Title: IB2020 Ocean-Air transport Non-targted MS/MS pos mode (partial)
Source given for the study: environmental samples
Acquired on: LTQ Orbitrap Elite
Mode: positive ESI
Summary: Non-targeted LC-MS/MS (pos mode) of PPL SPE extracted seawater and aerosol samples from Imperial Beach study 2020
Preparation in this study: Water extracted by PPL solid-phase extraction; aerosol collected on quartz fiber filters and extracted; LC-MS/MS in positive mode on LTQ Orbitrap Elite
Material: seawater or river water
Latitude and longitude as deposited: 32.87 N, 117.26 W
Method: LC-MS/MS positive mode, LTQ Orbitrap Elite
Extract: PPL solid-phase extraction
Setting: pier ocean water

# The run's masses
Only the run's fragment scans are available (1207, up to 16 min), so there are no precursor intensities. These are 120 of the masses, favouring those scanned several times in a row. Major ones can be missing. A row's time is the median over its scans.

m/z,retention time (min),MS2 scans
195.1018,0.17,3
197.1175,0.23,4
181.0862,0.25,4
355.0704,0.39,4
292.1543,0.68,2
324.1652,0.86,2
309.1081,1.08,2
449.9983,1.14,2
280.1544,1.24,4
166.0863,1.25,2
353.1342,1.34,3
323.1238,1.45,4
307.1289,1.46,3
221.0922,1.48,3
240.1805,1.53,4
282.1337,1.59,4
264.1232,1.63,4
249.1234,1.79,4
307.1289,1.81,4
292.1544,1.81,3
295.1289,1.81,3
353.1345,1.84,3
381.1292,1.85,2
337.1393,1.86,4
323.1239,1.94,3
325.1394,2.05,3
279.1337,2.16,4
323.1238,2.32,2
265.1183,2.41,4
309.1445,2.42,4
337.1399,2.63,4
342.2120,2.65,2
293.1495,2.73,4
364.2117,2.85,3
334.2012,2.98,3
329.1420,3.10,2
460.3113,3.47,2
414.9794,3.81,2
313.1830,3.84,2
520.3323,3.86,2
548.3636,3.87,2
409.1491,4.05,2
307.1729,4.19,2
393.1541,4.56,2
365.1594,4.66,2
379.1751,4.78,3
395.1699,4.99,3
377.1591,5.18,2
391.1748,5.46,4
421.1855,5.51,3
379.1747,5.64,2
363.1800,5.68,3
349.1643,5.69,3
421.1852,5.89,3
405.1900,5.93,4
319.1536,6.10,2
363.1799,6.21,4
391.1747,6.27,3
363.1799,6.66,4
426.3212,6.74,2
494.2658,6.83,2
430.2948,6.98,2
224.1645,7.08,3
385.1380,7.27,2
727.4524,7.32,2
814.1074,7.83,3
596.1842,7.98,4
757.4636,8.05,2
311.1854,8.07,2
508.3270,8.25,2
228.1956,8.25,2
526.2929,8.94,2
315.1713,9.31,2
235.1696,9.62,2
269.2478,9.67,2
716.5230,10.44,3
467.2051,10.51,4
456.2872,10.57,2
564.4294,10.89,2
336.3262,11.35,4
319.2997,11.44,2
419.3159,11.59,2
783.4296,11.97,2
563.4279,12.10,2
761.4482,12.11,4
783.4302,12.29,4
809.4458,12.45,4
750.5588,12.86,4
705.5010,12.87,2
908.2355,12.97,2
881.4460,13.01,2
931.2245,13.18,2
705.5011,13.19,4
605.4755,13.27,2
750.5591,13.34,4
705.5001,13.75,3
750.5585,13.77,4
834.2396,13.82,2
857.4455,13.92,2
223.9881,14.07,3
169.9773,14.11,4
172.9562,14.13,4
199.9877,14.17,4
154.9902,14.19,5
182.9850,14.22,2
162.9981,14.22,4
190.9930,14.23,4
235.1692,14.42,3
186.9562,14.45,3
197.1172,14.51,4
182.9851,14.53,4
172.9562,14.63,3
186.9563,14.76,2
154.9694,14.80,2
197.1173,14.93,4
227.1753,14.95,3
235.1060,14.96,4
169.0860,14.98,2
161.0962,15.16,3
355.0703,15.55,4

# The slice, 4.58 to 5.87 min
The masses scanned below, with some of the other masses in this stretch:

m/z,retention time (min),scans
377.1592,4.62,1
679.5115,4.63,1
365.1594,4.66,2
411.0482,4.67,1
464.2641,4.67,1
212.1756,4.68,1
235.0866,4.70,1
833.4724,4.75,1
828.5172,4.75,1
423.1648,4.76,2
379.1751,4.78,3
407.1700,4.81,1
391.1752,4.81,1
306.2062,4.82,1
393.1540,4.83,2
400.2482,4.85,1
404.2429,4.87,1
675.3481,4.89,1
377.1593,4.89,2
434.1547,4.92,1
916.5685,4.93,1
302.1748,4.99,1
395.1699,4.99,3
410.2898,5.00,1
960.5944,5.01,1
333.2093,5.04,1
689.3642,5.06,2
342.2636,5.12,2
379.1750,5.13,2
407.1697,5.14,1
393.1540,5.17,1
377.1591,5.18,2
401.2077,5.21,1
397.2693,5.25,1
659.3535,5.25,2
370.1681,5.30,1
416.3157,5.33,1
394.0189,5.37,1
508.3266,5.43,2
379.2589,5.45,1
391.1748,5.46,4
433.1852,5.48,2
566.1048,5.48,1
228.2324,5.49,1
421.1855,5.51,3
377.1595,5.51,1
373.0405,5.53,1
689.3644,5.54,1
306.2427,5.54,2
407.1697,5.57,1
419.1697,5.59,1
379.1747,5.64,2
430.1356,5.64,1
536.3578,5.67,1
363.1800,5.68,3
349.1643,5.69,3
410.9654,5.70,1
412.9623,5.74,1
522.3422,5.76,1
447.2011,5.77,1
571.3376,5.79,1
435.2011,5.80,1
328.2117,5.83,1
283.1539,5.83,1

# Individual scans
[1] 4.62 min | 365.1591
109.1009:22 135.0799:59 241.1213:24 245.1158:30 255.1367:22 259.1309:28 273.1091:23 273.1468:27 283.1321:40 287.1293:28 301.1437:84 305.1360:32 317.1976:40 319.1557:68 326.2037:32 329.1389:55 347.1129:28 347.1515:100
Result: Losses from the precursor: C2H4O2 to 305.1360. By mass alone: 135.0799 C9H11O+, 109.1009 C8H13+.

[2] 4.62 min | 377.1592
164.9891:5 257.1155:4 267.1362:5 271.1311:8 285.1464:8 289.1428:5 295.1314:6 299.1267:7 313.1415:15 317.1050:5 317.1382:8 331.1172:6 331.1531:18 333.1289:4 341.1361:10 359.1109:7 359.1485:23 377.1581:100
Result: Likely formula C20H24O7 ([M+H]+, ion C20H25O7+). Confidence 0.75.
Peaks: 257.1155: C16H17O3+; 267.1362: C18H19O2+; 271.1311: C17H19O3+; 289.1428: C17H21O4+ loss of C3H4O3; 295.1314: C19H19O3+; 299.1267: C18H19O4+ loss of C2H6O3; 313.1415: C19H21O4+ loss of CH2O2 + H2O; 317.1382: C18H21O5+ loss of C2H4O2; 331.1172: C18H19O6+ loss of C2H6O; 331.1531: C19H23O5+ loss of CH2O2; 341.1361: C20H21O5+ loss of 2 H2O; 359.1485: C20H23O6+ loss of H2O; 377.1581: precursor

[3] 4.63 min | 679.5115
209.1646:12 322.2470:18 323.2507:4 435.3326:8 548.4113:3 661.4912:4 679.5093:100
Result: Tentative composition C36H67N6O6+. A better scan would help confirm this. Confidence 0.79.
Peaks: 209.1646: C12H21N2O+; 322.2470: C18H32N3O2+; 435.3326: C24H43N4O3+; 679.5093: precursor

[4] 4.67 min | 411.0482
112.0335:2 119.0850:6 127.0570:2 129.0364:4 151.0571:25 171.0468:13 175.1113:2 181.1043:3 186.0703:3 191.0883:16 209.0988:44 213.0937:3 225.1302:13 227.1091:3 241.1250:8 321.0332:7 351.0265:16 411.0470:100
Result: Losses from the precursor: C2H4O2 to 351.0265. By mass alone: 119.0850 C9H11+. Ranked ion formulas (unconfirmed): C16H20BrN4O2S+ 0.34; C19H20ClO4S2+ 0.08.

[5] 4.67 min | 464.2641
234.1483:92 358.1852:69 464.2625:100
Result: Tentative composition C25H38NO7+. Confidence 0.54.
Peaks: 234.1483: C14H20NO2+; 358.1852: C17H28NO7+; 464.2625: precursor

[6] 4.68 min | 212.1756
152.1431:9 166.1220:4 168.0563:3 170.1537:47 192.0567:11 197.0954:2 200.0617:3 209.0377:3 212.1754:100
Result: Tentative composition C11H22N3O+. Confidence 0.63.
Peaks: 152.1431: C10H18N+ loss of CH4N2O; 166.1220: C10H16NO+ loss of CH6N2; 170.1537: C10H20NO+ loss of CH2N2; 212.1754: precursor

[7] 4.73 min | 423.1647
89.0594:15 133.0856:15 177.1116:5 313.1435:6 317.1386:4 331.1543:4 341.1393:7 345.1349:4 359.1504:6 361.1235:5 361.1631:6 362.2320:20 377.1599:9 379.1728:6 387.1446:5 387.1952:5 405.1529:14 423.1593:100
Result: Losses from the precursor: H2O to 405.1529, CO2 to 379.1728. By mass alone: 133.0856 C6H13O3+, 89.0594 C4H9O2+.

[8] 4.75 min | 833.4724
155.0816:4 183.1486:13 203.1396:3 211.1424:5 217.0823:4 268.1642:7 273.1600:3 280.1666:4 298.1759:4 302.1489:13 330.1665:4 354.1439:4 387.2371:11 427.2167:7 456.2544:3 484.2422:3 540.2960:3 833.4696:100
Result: By mass alone: 155.0816 C7H11N2O2+.

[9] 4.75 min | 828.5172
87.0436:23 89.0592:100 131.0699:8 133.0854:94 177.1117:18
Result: Likely OCCOCCOCCOCCOCCOCCOCCOCCOCCOCCOCCOCCOCCOCCOCCOCCOCCOCCO (C36H74O19, [M+NH4]+). Confidence 0.70. Class: Organooxygen compounds.
Peaks: 87.0436: C4H7O2+; 89.0592: C4H9O2+ from *CCOCCO; 131.0699: C6H11O3+; 133.0854: C6H13O3+ from *CCOCCOCCO; 177.1117: C8H17O4+ from *CCOCCOCCOCCO
Possible structures for C36H74O19 [M+NH4]+ (probability): OCCOCCOCCOCCOCCOCCOCCOCCOCCOCCOCCOCCOCCOCCOCCOCCOCCOCCO (70%); not listed (30%)

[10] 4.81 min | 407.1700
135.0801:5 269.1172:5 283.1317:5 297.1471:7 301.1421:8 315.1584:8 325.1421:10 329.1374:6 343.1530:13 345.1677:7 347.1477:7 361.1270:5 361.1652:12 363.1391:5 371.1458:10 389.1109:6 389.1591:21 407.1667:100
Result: Likely formula C21H26O8 ([M+H]+, ion C21H27O8+). Confidence 0.77.
Peaks: 135.0801: C9H11O+; 269.1172: C17H17O3+; 283.1317: C18H19O3+; 297.1471: C19H21O3+; 301.1421: C18H21O4+; 315.1584: C19H23O4+ loss of C2H4O4; 325.1421: C20H21O4+; 329.1374: C19H21O5+ loss of C2H6O3; 343.1530: C20H23O5+ loss of CH2O2 + H2O; 345.1677: C20H25O5+ loss of CH2O3; 347.1477: C19H23O6+ loss of C2H4O2; 361.1270: C19H21O7+ loss of C2H6O; 389.1591: C21H25O7+ loss of H2O; 407.1667: precursor

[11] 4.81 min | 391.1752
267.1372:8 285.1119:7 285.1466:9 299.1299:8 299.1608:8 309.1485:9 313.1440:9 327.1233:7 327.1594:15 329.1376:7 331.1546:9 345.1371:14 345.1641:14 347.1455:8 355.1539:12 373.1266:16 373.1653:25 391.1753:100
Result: Likely formula C21H26O7 ([M+H]+, ion C21H27O7+).

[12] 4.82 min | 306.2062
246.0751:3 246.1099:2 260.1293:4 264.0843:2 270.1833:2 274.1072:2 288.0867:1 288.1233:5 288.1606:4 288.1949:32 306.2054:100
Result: Losses from the precursor: H2O to 288.1949. Ranked ion formulas (unconfirmed): C18H28NO3+ 0.64. Top candidate: [M+H]+ of C18H27NO3.

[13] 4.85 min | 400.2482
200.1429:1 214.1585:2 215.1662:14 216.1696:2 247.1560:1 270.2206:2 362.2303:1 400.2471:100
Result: Tentative composition C24H34NO4+. A better scan would help confirm this. Confidence 0.79.
Peaks: 200.1429: C14H18N+; 214.1585: C15H20N+; 215.1662: C15H21N+•; 270.2206: C19H28N+; 362.2303: C21H32NO4+ loss of C3H2; 400.2471: precursor

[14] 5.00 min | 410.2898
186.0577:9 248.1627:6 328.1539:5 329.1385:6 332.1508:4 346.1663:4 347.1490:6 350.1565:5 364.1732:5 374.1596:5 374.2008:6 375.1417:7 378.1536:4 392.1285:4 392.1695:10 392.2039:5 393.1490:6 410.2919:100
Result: Unknown.

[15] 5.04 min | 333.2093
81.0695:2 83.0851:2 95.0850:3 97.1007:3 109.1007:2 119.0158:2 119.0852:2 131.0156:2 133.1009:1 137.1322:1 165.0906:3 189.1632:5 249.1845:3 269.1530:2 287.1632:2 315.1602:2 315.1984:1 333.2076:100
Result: Level 4: C17H32O4S | [M+H]+.
Peaks: 81.0695: C6H9+; 83.0851: C6H11+; 95.0850: C7H11+; 97.1007: C7H13+; 109.1007: C8H13+; 119.0158: C4H7O2S+; 119.0852: C9H11+; 131.0156: C5H7O2S+; 133.1009: C10H13+; 137.1322: C10H17+; 165.0906: C10H13O2+; 189.1632: C14H21+; 249.1845: C16H25O2+; 315.1984: C17H31O3S+ loss of H2O; 333.2076: precursor

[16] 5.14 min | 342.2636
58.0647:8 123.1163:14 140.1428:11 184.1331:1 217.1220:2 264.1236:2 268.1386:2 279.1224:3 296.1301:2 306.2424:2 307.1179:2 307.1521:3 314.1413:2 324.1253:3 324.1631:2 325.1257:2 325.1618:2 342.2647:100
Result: The ion is C19H36NO4+. Confidence 1.00. Class: Fatty Acyls.
Peaks: 58.0647: C3H8N+; 123.1163: C9H15+; 140.1428: C9H18N+; 184.1331: C10H18NO2+; 306.2424: C19H32NO2+ loss of 2 H2O; 342.2647: precursor

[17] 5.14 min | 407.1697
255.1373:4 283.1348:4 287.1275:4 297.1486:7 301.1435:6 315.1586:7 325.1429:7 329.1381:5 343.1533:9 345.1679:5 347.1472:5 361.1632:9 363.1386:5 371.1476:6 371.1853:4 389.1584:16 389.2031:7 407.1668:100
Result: Likely formula C21H26O8 ([M+H]+, ion C21H27O8+). Confidence 0.81.
Peaks: 255.1373: C17H19O2+; 287.1275: C17H19O4+; 297.1486: C19H21O3+; 301.1435: C18H21O4+; 315.1586: C19H23O4+ loss of C2H4O4; 325.1429: C20H21O4+; 329.1381: C19H21O5+ loss of C2H6O3; 343.1533: C20H23O5+ loss of CH2O2 + H2O; 345.1679: C20H25O5+ loss of CH2O3; 347.1472: C19H23O6+ loss of C2H4O2; 361.1632: C20H25O6+ loss of CH2O2; 371.1476: C21H23O6+ loss of 2 H2O; 389.1584: C21H25O7+ loss of H2O; 407.1668: precursor

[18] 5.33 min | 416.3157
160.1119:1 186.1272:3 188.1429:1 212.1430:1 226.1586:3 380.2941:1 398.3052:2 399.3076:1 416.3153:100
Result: The ion is C26H42NO3+. Confidence 1.00.
Peaks: 160.1119: C11H14N+; 186.1272: C13H16N+; 188.1429: C13H18N+; 212.1430: C15H18N+; 226.1586: C16H20N+; 380.2941: C26H38NO+ loss of 2 H2O; 398.3052: C26H40NO2+ loss of H2O; 416.3153: precursor

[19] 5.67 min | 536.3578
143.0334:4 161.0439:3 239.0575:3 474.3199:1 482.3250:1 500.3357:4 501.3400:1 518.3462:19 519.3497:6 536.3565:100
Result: Tentative composition C30H50NO7+. Confidence 0.66.
Peaks: 143.0334: C6H7O4+; 161.0439: C6H9O5+; 239.0575: C14H9NO3+•; 474.3199: C28H44NO5+ loss of C2H6O2; 482.3250: C30H44NO4+ loss of 3 H2O; 500.3357: C30H46NO5+ loss of 2 H2O; 518.3462: C30H48NO6+ loss of H2O; 536.3565: precursor
Possible structures for C30H49NO7 [M+H]+ (probability): CNCCC(C)C(C)C(O)C1OC2CC3(O)C4=CC(=O)C5CC(O)C(O)CC5(C)C4CCC3(C)C2C1(C)O (10%); not listed (90%)

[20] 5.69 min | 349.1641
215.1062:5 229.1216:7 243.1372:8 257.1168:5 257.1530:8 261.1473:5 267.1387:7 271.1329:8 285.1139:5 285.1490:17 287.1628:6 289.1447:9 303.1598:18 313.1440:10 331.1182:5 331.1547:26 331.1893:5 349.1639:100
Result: The ion is C19H25O6+. A better scan would help confirm this.

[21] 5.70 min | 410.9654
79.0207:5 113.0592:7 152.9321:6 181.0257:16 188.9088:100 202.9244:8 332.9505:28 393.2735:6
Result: Reads as inorganic or metal-containing ion. Confidence 0.80.

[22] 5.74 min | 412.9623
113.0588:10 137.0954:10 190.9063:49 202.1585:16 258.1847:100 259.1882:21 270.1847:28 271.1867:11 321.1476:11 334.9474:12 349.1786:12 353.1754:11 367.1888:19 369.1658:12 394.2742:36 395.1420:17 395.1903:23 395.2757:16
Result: Reads as inorganic or metal-containing ion. A better scan would help confirm this. Confidence 0.78.

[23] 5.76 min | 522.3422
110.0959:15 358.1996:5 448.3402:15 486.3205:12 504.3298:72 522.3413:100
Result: Likely formula C29H47NO7 ([M+H]+, ion C29H48NO7+). A better scan would help confirm this. Confidence 0.81.
Peaks: 110.0959: C7H12N+; 448.3402: C27H46NO4+ loss of C2H2O3; 486.3205: C29H44NO5+ loss of 2 H2O; 504.3298: C29H46NO6+ loss of H2O; 522.3413: precursor

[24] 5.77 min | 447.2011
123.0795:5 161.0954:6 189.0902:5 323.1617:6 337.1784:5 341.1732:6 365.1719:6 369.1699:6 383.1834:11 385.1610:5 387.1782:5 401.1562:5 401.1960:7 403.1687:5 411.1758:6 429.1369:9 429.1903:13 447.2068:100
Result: Losses from the precursor: H2O to 429.1903, C2H4O2 to 387.1782, CH2O2 + H2O to 383.1834.

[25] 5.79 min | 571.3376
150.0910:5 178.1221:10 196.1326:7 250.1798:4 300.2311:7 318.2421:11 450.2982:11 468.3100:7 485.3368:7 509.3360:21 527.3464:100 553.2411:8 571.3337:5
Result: Losses from the precursor: CO2 to 527.3464. By mass alone: 150.0910 C9H12NO+. Ranked ion formulas (unconfirmed): C32H47N2O7+ 0.47.

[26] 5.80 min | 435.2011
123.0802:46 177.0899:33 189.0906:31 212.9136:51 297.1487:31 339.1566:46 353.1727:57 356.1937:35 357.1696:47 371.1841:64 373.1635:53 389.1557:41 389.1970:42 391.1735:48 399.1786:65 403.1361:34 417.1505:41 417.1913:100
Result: Losses from the precursor: 2 H2O to 399.1786, CH2O2 + H2O to 371.1841. By mass alone: 123.0802 C8H11O+.

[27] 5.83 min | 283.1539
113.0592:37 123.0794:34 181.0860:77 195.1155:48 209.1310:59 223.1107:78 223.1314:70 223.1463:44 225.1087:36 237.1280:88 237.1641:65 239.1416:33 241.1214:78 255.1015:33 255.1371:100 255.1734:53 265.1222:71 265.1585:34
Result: Tentative composition C15H23O5+. A better scan would help confirm this.

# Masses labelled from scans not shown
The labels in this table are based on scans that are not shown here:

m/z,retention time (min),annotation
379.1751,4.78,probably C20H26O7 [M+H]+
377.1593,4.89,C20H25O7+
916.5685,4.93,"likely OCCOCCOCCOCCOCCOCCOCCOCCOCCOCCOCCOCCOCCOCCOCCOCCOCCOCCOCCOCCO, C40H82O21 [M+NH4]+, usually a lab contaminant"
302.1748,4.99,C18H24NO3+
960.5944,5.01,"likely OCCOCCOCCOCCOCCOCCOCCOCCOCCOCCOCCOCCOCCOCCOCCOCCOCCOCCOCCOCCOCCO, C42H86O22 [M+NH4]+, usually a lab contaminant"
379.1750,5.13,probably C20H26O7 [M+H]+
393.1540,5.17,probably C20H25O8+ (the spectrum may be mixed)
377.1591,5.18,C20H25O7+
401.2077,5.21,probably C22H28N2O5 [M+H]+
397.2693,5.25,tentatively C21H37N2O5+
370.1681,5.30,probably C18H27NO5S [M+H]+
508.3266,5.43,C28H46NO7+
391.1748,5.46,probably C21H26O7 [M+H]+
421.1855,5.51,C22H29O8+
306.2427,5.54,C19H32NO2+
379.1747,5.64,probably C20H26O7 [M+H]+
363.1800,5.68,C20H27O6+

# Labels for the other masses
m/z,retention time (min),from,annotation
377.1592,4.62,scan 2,probably C20H24O7 [M+H]+
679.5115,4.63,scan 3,tentatively C36H67N6O6+
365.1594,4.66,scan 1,unknown
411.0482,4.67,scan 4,unknown
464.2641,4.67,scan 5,tentatively C25H38NO7+
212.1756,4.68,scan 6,tentatively C11H22N3O+
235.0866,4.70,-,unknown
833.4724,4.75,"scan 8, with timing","probably [M+Na]+ of the molecule that gives 828.5172 (C36H74O19), usually a lab contaminant"
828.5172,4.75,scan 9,"likely OCCOCCOCCOCCOCCOCCOCCOCCOCCOCCOCCOCCOCCOCCOCCOCCOCCOCCO, C36H74O19 [M+NH4]+, usually a lab contaminant"
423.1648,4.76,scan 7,unknown
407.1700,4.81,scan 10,probably C21H26O8 [M+H]+
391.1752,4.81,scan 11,probably C21H26O7 [M+H]+
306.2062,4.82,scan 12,unknown
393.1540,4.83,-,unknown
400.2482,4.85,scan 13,tentatively C24H34NO4+
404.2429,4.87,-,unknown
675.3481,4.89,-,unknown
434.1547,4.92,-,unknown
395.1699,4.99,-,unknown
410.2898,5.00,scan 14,unknown
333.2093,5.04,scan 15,probably C17H32O4S [M+H]+
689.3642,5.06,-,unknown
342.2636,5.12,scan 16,C19H36NO4+
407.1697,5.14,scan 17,probably C21H26O8 [M+H]+
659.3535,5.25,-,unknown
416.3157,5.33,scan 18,C26H42NO3+
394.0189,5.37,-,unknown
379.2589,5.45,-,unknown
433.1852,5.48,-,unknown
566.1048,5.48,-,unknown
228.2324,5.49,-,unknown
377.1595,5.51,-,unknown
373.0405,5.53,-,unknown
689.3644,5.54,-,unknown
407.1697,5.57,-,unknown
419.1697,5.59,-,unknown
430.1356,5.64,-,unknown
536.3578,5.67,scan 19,tentatively C30H50NO7+
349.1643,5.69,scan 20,probably C19H25O6+
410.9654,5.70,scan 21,probably an inorganic or metal-containing ion
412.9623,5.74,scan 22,probably an inorganic or metal-containing ion
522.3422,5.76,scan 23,probably C29H47NO7 [M+H]+
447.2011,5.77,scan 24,unknown
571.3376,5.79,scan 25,unknown
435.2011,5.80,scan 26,unknown
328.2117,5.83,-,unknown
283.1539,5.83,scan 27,tentatively C15H23O5+

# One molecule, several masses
- At 4.75 min, 2 masses probably come from one molecule, likely OCCOCCOCCOCCOCCOCCOCCOCCOCCOCCOCCOCCOCCOCCOCCOCCOCCOCCO (C36H74O19), usually a lab contaminant: 828.5172 [M+NH4]+ and 833.4724 [M+Na]+.